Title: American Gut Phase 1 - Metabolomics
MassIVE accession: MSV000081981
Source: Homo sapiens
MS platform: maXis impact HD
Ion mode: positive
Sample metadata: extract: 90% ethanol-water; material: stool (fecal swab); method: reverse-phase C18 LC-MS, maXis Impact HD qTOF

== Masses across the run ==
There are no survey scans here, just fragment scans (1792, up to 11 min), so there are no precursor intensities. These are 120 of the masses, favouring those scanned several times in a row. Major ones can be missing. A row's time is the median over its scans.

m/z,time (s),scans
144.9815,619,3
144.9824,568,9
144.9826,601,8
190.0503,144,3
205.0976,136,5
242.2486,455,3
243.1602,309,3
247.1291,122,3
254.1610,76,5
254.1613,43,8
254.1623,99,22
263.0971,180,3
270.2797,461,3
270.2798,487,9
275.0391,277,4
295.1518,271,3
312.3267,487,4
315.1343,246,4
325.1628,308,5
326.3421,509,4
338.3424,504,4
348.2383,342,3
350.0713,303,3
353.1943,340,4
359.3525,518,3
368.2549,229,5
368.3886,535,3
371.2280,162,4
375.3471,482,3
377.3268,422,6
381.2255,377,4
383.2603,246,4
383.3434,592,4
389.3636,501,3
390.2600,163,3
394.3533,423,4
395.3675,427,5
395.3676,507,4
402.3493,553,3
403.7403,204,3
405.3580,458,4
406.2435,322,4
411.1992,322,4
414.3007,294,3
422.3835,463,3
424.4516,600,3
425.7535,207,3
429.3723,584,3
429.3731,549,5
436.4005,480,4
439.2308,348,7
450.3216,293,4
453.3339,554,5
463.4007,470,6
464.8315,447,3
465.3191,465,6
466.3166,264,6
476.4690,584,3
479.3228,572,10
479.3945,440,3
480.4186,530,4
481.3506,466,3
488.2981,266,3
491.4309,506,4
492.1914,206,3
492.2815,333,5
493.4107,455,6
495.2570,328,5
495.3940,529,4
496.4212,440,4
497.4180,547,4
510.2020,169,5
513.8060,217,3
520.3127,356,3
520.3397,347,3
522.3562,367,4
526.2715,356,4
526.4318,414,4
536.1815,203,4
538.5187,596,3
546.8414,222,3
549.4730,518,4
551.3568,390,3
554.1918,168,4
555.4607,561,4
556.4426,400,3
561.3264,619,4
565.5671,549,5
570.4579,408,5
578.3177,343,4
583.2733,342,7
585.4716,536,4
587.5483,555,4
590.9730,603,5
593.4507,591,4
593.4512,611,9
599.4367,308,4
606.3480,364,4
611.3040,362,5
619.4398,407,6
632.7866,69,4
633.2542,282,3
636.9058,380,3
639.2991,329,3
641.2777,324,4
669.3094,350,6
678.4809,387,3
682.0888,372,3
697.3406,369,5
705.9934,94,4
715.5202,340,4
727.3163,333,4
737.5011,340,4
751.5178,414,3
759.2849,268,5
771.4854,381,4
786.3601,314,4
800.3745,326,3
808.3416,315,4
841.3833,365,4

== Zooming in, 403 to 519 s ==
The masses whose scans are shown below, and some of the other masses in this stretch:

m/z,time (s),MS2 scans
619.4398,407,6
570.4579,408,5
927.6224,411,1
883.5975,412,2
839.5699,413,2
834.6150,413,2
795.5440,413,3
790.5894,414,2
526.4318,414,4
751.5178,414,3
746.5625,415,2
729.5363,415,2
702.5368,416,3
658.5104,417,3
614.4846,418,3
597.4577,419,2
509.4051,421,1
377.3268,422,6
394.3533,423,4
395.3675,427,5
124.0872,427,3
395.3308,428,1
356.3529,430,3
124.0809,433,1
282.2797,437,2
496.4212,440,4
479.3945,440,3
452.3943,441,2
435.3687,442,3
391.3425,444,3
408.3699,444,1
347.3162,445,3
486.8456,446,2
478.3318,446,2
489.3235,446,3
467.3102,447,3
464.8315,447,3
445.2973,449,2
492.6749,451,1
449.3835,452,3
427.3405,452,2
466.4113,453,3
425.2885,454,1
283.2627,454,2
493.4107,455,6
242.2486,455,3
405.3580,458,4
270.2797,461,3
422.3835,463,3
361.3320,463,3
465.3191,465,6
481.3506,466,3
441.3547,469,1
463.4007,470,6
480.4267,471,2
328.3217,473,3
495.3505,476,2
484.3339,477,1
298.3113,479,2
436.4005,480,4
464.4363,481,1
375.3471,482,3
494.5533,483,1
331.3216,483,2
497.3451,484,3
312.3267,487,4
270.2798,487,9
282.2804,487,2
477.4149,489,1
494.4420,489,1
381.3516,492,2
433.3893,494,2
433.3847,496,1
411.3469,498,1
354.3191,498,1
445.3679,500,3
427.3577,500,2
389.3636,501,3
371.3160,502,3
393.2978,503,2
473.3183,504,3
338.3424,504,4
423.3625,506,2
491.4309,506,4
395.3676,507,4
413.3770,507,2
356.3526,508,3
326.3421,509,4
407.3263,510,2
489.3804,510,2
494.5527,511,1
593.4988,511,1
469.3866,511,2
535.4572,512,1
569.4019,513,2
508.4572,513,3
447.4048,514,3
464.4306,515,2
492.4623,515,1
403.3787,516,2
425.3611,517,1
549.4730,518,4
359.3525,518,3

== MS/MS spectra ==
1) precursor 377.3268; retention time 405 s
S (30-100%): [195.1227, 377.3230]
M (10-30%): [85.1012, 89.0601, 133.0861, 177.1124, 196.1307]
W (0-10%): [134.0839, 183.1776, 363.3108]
Fragment formulas: 363.3108 C20H43O5+, 195.1227 C8H19O5+, 85.1012 C6H13+. C21H45O5+; most likely C21H44O5 as [M+H]+. No structure assigned. Confidence 0.92.
Ranked candidates for C21H44O5 [M+H]+: 2-[2-[2-(2-tridecoxyethoxy)ethoxy]ethoxy]ethanol, CCCCCCCCCCCCCOCCOCCOCCOCCO 43%; 2-[2-[2-[2-(11-methyldodecoxy)ethoxy]ethoxy]ethoxy]ethanol, CC(C)CCCCCCCCCCOCCOCCOCCOCCO 5%; not listed 52%

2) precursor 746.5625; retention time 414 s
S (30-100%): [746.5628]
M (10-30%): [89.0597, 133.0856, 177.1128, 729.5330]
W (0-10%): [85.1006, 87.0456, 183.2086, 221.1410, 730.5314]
Peaks explained: 729.5330 C37H77O13+, 177.1128 C8H17O4+, 89.0597 C4H9O2+. C37H80NO13+; most likely C37H76O13 as [M+NH4]+. No structure assigned. Confidence 0.94. Likely class: Organooxygen compounds.
Ranked candidates for C37H76O13 [M+NH4]+: CCCCCCCCCCCCCOCCOCCOCCOCCOCCOCCOCCOCCOCCOCCOCCOCCO 34%; CC(C)CCCCCCCCCCOCCOCCOCCOCCOCCOCCOCCOCCOCCOCCOCCOCCO 6%; not listed 60%

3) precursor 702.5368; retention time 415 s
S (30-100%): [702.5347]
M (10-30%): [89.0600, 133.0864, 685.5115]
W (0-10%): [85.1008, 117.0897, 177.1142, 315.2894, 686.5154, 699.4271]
Fragment formulas: 685.5115 C35H73O12+, 315.2894 C19H39O3+, 89.0600 C4H9O2+, 85.1008 C6H13+. The ion is C35H76NO12+. Confidence 0.98. Likely class: Organooxygen compounds.

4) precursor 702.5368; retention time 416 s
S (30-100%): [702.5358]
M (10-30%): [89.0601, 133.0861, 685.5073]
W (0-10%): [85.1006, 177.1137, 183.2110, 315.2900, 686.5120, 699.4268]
Peaks explained: 685.5073 C35H73O12+, 89.0601 C4H9O2+, 85.1006 C6H13+. The ion is C35H76NO12+. Confidence 0.98. Likely class: Organooxygen compounds.

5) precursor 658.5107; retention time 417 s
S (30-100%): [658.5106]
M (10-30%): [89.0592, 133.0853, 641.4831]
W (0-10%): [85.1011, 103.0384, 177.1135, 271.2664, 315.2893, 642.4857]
Assigned product ions: 641.4831 C33H69O11+, 89.0592 C4H9O2+, 85.1011 C6H13+. The ion is C33H72NO11+. Confidence 0.99. Likely class: Organooxygen compounds.

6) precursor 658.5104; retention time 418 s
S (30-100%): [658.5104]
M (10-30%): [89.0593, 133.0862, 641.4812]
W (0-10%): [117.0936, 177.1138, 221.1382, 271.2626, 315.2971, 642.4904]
Fragment formulas: 641.4812 C33H69O11+, 221.1382 C10H21O5+, 89.0593 C4H9O2+. The ion is C33H72NO11+. Confidence 0.99.

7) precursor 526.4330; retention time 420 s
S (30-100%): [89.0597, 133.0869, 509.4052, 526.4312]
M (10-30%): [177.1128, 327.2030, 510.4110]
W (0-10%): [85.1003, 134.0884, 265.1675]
Assigned product ions: 509.4052 C27H57O8+, 85.1003 C6H13+. C27H60NO8+; most likely C27H56O8 as [M+NH4]+. No structure assigned. Confidence 0.91. Likely class: Organooxygen compounds.
Ranked candidates for C27H56O8 [M+NH4]+: CCCCCCCCCCCCCOCCOCCOCCOCCOCCOCCOCCO 23%; CC(C)CCCCCCCCCCOCCOCCOCCOCCOCCOCCOCCO 16%; not listed 61%

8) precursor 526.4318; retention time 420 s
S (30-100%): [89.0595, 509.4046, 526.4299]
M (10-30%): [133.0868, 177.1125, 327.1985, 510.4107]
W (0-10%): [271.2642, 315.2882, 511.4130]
Assigned ions: 509.4046 C27H57O8+, 271.2642 C17H35O2+. C27H60NO8+; most likely C27H56O8 as [M+NH4]+. No structure assigned. Confidence 0.92.
Ranked candidates for C27H56O8 [M+NH4]+: CCCCCCCCCCCCCOCCOCCOCCOCCOCCOCCOCCO 23%; CC(C)CCCCCCCCCCOCCOCCOCCOCCOCCOCCOCCO 16%; not listed 61%

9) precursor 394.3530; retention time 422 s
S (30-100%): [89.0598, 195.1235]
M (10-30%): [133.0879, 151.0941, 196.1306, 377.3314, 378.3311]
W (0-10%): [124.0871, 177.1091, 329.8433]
This mass peaks at the same time as that of scan 1, and the two masses fit one molecule, C21H44O5, as [M+H]+ there and [M+NH4]+ here. Tentatively 2-[2-[2-(2-tridecoxyethoxy)ethoxy]ethoxy]ethanol, CCCCCCCCCCCCCOCCOCCOCCOCCO or a related isomer (C21H44O5, [M+NH4]+). Confidence 0.59.

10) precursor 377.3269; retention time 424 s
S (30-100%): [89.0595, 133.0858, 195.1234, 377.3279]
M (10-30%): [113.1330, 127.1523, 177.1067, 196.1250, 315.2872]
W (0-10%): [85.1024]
Comes out with scan 9, and the two masses fit one molecule, C21H44O5, as [M+NH4]+ there and [M+H]+ here. So this ion is probably C21H45O5+.
Ranked candidates for C21H44O5 [M+H]+: 2-[2-[2-(2-tridecoxyethoxy)ethoxy]ethoxy]ethanol, CCCCCCCCCCCCCOCCOCCOCCOCCO 43%; 2-[2-[2-[2-(11-methyldodecoxy)ethoxy]ethoxy]ethoxy]ethanol, CC(C)CCCCCCCCCCOCCOCCOCCOCCO 5%; not listed 52%

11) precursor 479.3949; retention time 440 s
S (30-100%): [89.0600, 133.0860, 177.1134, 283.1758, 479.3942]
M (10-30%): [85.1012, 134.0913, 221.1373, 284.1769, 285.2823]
Peaks explained: 283.1758 C12H27O7+, 85.1012 C6H13+. C26H55O7+; most likely C26H54O7 as [M+H]+. No structure assigned. Confidence 0.97.
Ranked candidates for C26H54O7 [M+H]+: 3,6,9,12,15,18-Hexaoxadotriacontan-1-ol, CCCCCCCCCCCCCCOCCOCCOCCOCCOCCOCCO 47%; not listed 53%

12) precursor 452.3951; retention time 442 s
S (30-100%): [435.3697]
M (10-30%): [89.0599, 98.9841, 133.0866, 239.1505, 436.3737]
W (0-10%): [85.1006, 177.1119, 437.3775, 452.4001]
The ion is C24H54NO6+. This ion alone may not settle the call. Confidence 0.95.

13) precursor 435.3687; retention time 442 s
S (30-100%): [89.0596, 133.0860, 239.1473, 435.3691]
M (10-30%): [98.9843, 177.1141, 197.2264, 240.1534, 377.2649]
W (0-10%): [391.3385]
Assigned product ions: 239.1473 C10H23O6+, 197.2264 C14H29+. C24H51O6+; most likely C24H50O6 as [M+H]+. No structure assigned. Confidence 0.95. Likely class: Organooxygen compounds.
Ranked candidates for C24H50O6 [M+H]+: CCCCCCCCCCCCCCOCCOCCOCCOCCOCCO 47%; not listed 53%

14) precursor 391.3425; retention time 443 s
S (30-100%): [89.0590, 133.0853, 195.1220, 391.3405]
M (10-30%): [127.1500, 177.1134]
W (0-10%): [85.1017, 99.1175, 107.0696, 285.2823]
Assigned ions: 195.1220 C8H19O5+, 107.0696 C4H11O3+. The ion is C22H47O5+. Confidence 1.00.

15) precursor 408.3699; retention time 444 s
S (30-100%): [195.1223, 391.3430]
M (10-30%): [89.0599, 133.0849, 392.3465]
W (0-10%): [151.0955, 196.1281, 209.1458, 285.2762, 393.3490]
Fragments: 391.3430 C22H47O5+, 195.1223 C8H19O5+, 151.0955 C6H15O4+. Tentatively 2-[2-[2-(2-tetradecoxyethoxy)ethoxy]ethoxy]ethanol, CCCCCCCCCCCCCCOCCOCCOCCOCCO or a related isomer (C22H46O5, [M+NH4]+). Confidence 0.60. Likely class: Organooxygen compounds.

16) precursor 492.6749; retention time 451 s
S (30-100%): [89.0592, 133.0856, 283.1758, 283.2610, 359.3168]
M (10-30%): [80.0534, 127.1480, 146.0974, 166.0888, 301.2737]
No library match. No confident formula. Small ions: 127.1480 C9H19+, 89.0592 C4H9O2+.

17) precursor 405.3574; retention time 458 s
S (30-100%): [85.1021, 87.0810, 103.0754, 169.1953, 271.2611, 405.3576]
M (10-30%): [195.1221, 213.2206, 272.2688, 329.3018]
Fragments: 271.2611 C17H35O2+, 213.2206 C14H29O+, 195.1221 C8H19O5+, 169.1953 C12H25+, 103.0754 C5H11O2+, 87.0810 C5H11O+. C23H49O5+; most likely C23H48O5 as [M+H]+. No structure assigned. Confidence 0.92.
Ranked candidates for C23H48O5 [M+H]+: CCCCCCCCCCCCOCCOCC(C)OCC(C)OCC(C)O (in silico) 17%; not listed 83%

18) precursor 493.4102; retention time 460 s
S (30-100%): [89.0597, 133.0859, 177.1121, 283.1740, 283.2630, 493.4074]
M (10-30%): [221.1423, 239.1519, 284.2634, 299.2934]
Peaks explained: 299.2934 C19H39O2+, 283.1740 C12H27O7+. C27H57O7+; most likely C27H56O7 as [M+H]+. No structure assigned. Confidence 0.92. Likely class: Organooxygen compounds.
Ranked candidates for C27H56O7 [M+H]+: CCCCCCCCCCCCCCCOCCOCCOCCOCCOCCOCCO 45%; not listed 55%

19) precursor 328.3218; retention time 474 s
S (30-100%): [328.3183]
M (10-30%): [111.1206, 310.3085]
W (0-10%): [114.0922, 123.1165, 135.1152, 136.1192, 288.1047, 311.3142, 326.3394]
Peaks explained: 310.3085 C20H40NO+, 123.1165 C9H15+. Tentative composition C20H42NO2+.

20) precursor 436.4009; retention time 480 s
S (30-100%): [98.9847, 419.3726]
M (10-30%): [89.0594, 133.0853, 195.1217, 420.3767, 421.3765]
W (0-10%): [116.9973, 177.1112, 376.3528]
Assigned product ions: 419.3726 C24H51O5+, 195.1217 C8H19O5+. C24H54NO5+; most likely C24H50O5 as [M+NH4]+. No structure assigned. Confidence 0.92.
Ranked candidates for C24H50O5 [M+NH4]+: 2-[2-[2-(2-hexadecoxyethoxy)ethoxy]ethoxy]ethanol, CCCCCCCCCCCCCCCCOCCOCCOCCOCCO 46%; not listed 54%

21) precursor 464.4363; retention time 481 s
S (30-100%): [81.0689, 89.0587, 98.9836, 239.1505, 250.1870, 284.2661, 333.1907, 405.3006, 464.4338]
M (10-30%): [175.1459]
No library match. No confident formula. Small ions: 89.0587 C4H9O2+, 81.0689 C6H9+.

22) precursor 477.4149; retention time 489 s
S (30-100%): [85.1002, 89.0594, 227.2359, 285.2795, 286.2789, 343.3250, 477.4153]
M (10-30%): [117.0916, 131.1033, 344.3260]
Assigned product ions: 285.2795 C18H37O2+, 227.2359 C15H31O+, 117.0916 C6H13O2+, 85.1002 C6H13+. Tentative composition C27H57O6+. Confidence 0.59.
Ranked candidates for C27H56O6 [M+H]+: CCCCCCCCCCCCCCOCC(C)OCC(C)OCC(C)OCCOCCO 15%; CCCCCCCCCCCCOC(C)COC(C)COC(C)COC(C)COC(C)CO 11%; CCCCCCCCCCCCCCCCCCOCC(O)COCCOCCOCCO 5%; CCCCCCOCCOCCOCCOCCOCCOCCCC(CCC)CCCC 4%; CC(C)CCCCCCCCCCCCCOC(C)COCCOCCOCCOCCO 4%; not listed 61%

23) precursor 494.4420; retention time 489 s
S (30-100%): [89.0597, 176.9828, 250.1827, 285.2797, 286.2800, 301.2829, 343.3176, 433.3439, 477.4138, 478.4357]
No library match. No confident formula. Precursor loses NH3 to 477.4138. Small ions: 89.0597 C4H9O2+.

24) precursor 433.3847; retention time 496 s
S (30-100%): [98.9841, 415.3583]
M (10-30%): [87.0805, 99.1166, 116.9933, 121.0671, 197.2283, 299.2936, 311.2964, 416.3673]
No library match. No confident formula. Small ions: 99.1166 C7H15+, 87.0805 C5H11O+.

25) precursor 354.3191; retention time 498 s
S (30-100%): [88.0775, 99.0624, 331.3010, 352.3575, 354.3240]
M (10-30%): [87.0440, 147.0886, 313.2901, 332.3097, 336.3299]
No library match. No confident formula. Small ions: 87.0440 C4H7O2+.

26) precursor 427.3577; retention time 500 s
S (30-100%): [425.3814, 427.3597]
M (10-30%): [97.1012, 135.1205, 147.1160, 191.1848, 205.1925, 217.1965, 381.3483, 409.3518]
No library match. No confident formula. Small ions: 147.1160 C11H15+, 97.1012 C7H13+.

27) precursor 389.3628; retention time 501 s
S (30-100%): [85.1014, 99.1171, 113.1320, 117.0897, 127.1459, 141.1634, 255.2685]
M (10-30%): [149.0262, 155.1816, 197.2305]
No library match. Ranked ion formulas (unconfirmed): C23H49O4+, score 0.47. Small ions: 141.1634 C10H21+, 113.1320 C8H17+, 99.1171 C7H15+, 85.1014 C6H13+.

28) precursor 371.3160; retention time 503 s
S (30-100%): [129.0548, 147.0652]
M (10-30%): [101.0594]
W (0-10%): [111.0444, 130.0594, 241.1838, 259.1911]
Peaks explained: 147.0652 C6H11O4+, 129.0548 C6H9O3+, 101.0594 C5H9O2+. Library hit: Di(2-ethylhexyl) adipate; C22H42O4; [M+H]+; CCCCC(CC)COC(=O)CCCCC(=O)OCC(CC)CCCC.

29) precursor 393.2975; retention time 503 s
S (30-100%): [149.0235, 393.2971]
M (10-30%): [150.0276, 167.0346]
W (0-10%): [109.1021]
Comes out with scan 28, and the two masses fit one molecule, C22H42O4, as [M+H]+ there and [M+Na]+ here. The ion is then C22H42NaO4+.

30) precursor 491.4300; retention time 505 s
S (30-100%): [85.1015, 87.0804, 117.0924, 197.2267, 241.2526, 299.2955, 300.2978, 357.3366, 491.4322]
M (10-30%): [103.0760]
Fragment formulas: 357.3366 C22H45O3+, 299.2955 C19H39O2+. Tentative composition C28H59O6+. Confidence 0.57.
Ranked candidates for C28H58O6 [M+H]+: CCCCCCCCCCCCCCCOCC(C)OCC(C)OCC(C)OCCOCCO 14%; CCCCCCCCCCCCCCCCCCC(COCC(O)COCCOCCO)OC 4%; not listed 82%

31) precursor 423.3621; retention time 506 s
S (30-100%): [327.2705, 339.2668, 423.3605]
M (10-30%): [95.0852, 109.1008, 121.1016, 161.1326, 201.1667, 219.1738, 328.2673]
Peaks explained: 339.2668 C24H35O+, 219.1738 C15H23O+. C30H47O+; most likely C30H46O as [M+H]+. No structure assigned.

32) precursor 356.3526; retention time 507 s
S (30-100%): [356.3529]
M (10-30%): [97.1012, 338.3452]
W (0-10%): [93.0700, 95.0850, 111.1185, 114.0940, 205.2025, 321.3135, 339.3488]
Peaks explained: 97.1012 C7H13+, 95.0850 C7H11+. The ion is C22H46NO2+.

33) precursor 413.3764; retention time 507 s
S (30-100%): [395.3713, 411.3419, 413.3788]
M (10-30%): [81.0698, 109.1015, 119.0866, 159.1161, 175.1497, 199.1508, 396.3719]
Peaks explained: 159.1161 C12H15+, 109.1015 C8H13+. Tentative composition C29H49O+.

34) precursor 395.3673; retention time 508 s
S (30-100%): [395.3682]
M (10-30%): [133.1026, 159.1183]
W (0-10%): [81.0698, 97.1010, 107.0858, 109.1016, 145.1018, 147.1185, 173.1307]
The ion is C29H47+. This scan alone may not settle the call.

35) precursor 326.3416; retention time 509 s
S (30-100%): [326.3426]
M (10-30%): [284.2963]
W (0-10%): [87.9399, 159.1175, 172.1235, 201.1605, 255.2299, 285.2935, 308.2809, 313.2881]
The ion is C21H44NO+. This scan alone may not settle the call.

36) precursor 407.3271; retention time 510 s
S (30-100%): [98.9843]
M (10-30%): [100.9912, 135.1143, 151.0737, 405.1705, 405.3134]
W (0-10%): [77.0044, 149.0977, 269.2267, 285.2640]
Tentative composition C22H48O4P+. This scan alone may not settle the call. Confidence 0.62.
Ranked candidates for C22H47O4P [M+H]+: diheptyl octyl phosphate, CCCCCCCCOP(=O)(OCCCCCCC)OCCCCCCC 4%; bis(9-methyldecyl) hydrogen phosphate, CC(C)CCCCCCCCOP(=O)(O)OCCCCCCCCC(C)C 3%; diundecyl hydrogen phosphate, CCCCCCCCCCCOP(=O)(O)OCCCCCCCCCCC 3%; not listed 90%

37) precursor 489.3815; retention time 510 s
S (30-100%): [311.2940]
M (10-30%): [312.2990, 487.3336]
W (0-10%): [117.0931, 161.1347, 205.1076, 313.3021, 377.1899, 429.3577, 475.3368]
Tentative composition C27H53O7+. This scan alone may not settle the call. Confidence 0.84.

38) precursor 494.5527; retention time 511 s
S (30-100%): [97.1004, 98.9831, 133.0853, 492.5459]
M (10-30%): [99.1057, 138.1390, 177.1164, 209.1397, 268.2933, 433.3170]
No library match. No confident formula. Small ions: 97.1004 C7H13+.

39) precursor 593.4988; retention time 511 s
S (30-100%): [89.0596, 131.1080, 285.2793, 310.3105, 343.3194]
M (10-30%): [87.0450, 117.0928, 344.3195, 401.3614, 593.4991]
Fragment formulas: 401.3614 C24H49O4+, 343.3194 C21H43O3+, 285.2793 C18H37O2+. Tentative composition C33H69O8+. Confidence 0.67.

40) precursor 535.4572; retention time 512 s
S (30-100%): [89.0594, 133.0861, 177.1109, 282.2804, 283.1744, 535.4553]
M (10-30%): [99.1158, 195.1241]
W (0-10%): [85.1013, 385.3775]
Assigned product ions: 283.1744 C12H27O7+, 99.1158 C7H15+. C30H63O7+; most likely C30H62O7 as [M+H]+. No structure assigned. Confidence 0.75.
Ranked candidates for C30H62O7 [M+H]+: CCCCCCCCCCCCCCCCCCOCCOCCOCCOCCOCCOCCO 38%; CCCCCCCCCCCCOCCOCCOCCOCCOCCOCCOCCCCCC 5%; CCCCCCCCCCCCCCCCCCC(O)COCCOCCOCCOCCOCCO 4%; CCCCCCCCCCOCCOCCOCCOCCOCCOCCOCCCCCCCC 4%; CCCCCCCCCCCCCOCCOCCOCCOCCOCCOCCOCCCCC 3%; not listed 46%

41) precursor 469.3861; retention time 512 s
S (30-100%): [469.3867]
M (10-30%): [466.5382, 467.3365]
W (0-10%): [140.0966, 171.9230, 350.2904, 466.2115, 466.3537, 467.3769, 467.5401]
Tentative composition C26H54NaO5+. This ion alone may not settle the call.

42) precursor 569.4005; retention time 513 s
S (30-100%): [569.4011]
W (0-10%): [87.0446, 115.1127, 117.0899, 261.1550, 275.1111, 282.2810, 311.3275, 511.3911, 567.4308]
Tentative composition C30H58NaO8+. This scan alone may not settle the call.

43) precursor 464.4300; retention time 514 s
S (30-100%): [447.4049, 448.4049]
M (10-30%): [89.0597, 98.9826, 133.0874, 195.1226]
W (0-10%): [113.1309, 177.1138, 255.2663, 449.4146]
Assigned ions: 447.4049 C26H55O5+, 255.2663 C17H35O+, 195.1226 C8H19O5+. Tentatively 2-[2-[2-(2-octadecoxyethoxy)ethoxy]ethoxy]ethanol, CCCCCCCCCCCCCCCCCCOCCOCCOCCOCCO or a related isomer (C26H54O5, [M+NH4]+). Confidence 0.52.

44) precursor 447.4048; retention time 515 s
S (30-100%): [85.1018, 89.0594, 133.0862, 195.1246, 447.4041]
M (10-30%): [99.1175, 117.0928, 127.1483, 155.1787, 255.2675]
Elutes with scan 43, and together they fit one molecule, C26H54O5, as [M+NH4]+ there and [M+H]+ here. That would make the ion C26H55O5+.
Ranked candidates for C26H54O5 [M+H]+: 2-[2-[2-(2-octadecoxyethoxy)ethoxy]ethoxy]ethanol, CCCCCCCCCCCCCCCCCCOCCOCCOCCOCCO 49%; not listed 51%

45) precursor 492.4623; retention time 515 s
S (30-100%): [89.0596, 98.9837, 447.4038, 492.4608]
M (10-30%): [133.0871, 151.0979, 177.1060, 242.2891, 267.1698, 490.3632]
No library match. No confident formula. Precursor loses C2H7N to 447.4038. Small ions: 89.0596 C4H9O2+.

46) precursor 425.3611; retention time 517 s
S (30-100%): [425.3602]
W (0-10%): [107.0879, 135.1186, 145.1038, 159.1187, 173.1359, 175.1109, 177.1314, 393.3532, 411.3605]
Tentative composition C26H49O4+. This scan alone may not settle the call.

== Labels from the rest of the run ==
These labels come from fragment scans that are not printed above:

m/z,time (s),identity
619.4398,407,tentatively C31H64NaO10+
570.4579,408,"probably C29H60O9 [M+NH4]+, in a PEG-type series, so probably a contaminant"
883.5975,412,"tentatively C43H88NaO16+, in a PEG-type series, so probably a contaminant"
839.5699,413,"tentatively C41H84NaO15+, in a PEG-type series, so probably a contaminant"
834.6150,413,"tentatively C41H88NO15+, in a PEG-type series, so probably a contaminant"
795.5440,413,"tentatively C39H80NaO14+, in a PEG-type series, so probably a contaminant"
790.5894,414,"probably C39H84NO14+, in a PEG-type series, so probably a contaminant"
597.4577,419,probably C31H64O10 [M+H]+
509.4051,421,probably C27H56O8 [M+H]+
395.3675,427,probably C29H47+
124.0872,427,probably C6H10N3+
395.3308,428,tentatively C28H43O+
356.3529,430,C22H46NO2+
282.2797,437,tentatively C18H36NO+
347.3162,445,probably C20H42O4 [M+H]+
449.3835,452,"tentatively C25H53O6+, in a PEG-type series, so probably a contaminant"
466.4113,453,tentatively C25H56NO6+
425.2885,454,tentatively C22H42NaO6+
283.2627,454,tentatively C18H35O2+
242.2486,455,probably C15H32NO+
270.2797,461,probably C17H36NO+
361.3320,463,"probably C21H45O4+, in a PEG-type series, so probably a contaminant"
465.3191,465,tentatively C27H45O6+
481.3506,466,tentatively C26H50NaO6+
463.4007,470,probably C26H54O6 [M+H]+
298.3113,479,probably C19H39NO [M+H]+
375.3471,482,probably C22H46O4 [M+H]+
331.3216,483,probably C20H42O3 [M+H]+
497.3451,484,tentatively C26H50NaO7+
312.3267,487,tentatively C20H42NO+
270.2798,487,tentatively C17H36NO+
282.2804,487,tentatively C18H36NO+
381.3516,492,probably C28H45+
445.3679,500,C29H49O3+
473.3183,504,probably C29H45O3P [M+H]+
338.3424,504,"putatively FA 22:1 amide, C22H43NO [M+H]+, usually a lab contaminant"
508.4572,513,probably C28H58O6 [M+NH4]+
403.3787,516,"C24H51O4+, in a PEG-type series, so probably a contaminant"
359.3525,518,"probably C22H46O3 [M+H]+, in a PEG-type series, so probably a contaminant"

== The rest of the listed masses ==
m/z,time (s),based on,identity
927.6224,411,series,"probably a PEG-type polymer or detergent, in a series with steps of C2H4O"
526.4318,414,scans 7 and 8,"probably C27H56O8 [M+NH4]+, in a PEG-type series, so probably a contaminant"
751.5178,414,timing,"probably [M+Na]+ of the molecule that gives 746.5625 (C37H76O13), in a PEG-type series, so probably a contaminant"
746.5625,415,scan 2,"probably C37H76O13 [M+NH4]+, in a PEG-type series, so probably a contaminant"
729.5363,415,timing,"probably [M+H]+ of the molecule that gives 746.5625 (C37H76O13), in a PEG-type series, so probably a contaminant"
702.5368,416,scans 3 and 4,"C35H76NO12+, in a PEG-type series, so probably a contaminant"
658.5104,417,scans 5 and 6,"C33H72NO11+, in a PEG-type series, so probably a contaminant"
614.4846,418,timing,probably [M+NH4]+ of the molecule that gives 597.4577 (C31H64O10)
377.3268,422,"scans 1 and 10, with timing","probably [M+H]+ of the molecule that gives 394.3533 (C21H44O5), usually a lab contaminant"
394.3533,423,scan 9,"tentatively 2-[2-[2-(2-tridecoxyethoxy)ethoxy]ethoxy]ethanol or an isomer, C21H44O5 [M+NH4]+, usually a lab contaminant"
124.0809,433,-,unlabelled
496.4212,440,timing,probably [M+NH4]+ of the molecule that gives 479.3945 (C26H54O7)
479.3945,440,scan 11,probably C26H54O7 [M+H]+
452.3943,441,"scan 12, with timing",probably [M+NH4]+ of the molecule that gives 435.3687 (C24H50O6)
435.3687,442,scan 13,probably C24H50O6 [M+H]+
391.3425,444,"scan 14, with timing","probably [M+H]+ of the molecule that gives 408.3699 (C22H46O5), usually a lab contaminant"
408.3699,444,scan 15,"tentatively 2-[2-[2-(2-tetradecoxyethoxy)ethoxy]ethoxy]ethanol or an isomer, C22H46O5 [M+NH4]+, usually a lab contaminant"
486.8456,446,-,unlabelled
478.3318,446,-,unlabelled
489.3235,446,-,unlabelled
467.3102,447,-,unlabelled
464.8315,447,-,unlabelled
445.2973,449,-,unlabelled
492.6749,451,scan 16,unlabelled
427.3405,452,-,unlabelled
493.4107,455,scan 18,"probably C27H56O7 [M+H]+, in a PEG-type series, so probably a contaminant"
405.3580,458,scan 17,"probably C23H48O5 [M+H]+, in a PEG-type series, so probably a contaminant"
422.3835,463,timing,"probably [M+NH4]+ of the molecule that gives 405.3580 (C23H48O5), in a PEG-type series, so probably a contaminant"
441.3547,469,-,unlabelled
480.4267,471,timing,probably [M+NH4]+ of the molecule that gives 463.4007 (C26H54O6)
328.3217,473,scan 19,tentatively C20H42NO2+
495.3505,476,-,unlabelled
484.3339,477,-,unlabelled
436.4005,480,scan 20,probably C24H50O5 [M+NH4]+
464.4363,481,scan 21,unlabelled
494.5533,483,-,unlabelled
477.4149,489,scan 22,tentatively C27H57O6+
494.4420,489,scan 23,unlabelled
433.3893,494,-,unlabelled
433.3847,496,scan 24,unlabelled
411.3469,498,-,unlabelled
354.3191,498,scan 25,unlabelled
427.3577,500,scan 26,unlabelled
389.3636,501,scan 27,unlabelled
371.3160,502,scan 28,"putatively Di(2-ethylhexyl) adipate, C22H42O4 [M+H]+, usually a lab contaminant"
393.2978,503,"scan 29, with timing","probably [M+Na]+ of the molecule that gives 371.3160 (putatively Di(2-ethylhexyl) adipate), usually a lab contaminant"
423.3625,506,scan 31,probably C30H46O [M+H]+
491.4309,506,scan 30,"tentatively C28H59O6+, in a PEG-type series, so probably a contaminant"
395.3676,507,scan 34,probably C29H47+
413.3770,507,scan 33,tentatively C29H49O+
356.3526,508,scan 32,probably C22H46NO2+
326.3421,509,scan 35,probably C21H44NO+
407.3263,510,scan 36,tentatively C22H48O4P+
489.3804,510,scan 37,tentatively C27H53O7+
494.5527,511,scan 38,unlabelled
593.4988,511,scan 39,tentatively C33H69O8+
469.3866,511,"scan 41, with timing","probably [M+Na]+ of the molecule that gives 464.4306 (C26H54O5), usually a lab contaminant"
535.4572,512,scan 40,"probably C30H62O7 [M+H]+, in a PEG-type series, so probably a contaminant"
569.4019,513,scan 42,tentatively C30H58NaO8+
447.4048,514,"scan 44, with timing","probably [M+H]+ of the molecule that gives 464.4306 (C26H54O5), usually a lab contaminant"
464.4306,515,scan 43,"tentatively 2-[2-[2-(2-octadecoxyethoxy)ethoxy]ethoxy]ethanol or an isomer, C26H54O5 [M+NH4]+, usually a lab contaminant"
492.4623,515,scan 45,unlabelled
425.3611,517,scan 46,tentatively C26H49O4+
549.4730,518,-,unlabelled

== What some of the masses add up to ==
- At 415 s, 3 masses probably come from one molecule, C37H76O13, in a PEG-type series, so probably a contaminant: 746.5625 [M+NH4]+, 729.5363 [M+H]+ and 751.5178 [M+Na]+.
- At 419 s, 2 masses probably come from one molecule, C31H64O10: 597.4577 [M+H]+ and 614.4846 [M+NH4]+.
- At 423 s, 2 masses probably come from one molecule, tentatively 2-[2-[2-(2-tridecoxyethoxy)ethoxy]ethoxy]ethanol or an isomer (C21H44O5), usually a lab contaminant: 394.3533 [M+NH4]+ and 377.3268 [M+H]+.
- At 440 s, 2 masses probably come from one molecule, C26H54O7: 479.3945 [M+H]+ and 496.4212 [M+NH4]+.
- At 442 s, 2 masses probably come from one molecule, C24H50O6: 435.3687 [M+H]+ and 452.3943 [M+NH4]+.
- At 444 s, 2 masses probably come from one molecule, tentatively 2-[2-[2-(2-tetradecoxyethoxy)ethoxy]ethoxy]ethanol or an isomer (C22H46O5), usually a lab contaminant: 408.3699 [M+NH4]+ and 391.3425 [M+H]+.
- At 458 s, 2 masses probably come from one molecule, C23H48O5, in a PEG-type series, so probably a contaminant: 405.3580 [M+H]+ and 422.3835 [M+NH4]+.
- At 470 s, 2 masses probably come from one molecule, C26H54O6: 463.4007 [M+H]+ and 480.4267 [M+NH4]+.
- At 502 s, 2 masses probably come from one molecule, putatively Di(2-ethylhexyl) adipate (C22H42O4), usually a lab contaminant: 371.3160 [M+H]+ and 393.2978 [M+Na]+.
- At 515 s, 3 masses probably come from one molecule, tentatively 2-[2-[2-(2-octadecoxyethoxy)ethoxy]ethoxy]ethanol or an isomer (C26H54O5), usually a lab contaminant: 464.4306 [M+NH4]+, 447.4048 [M+H]+ and 469.3866 [M+Na]+.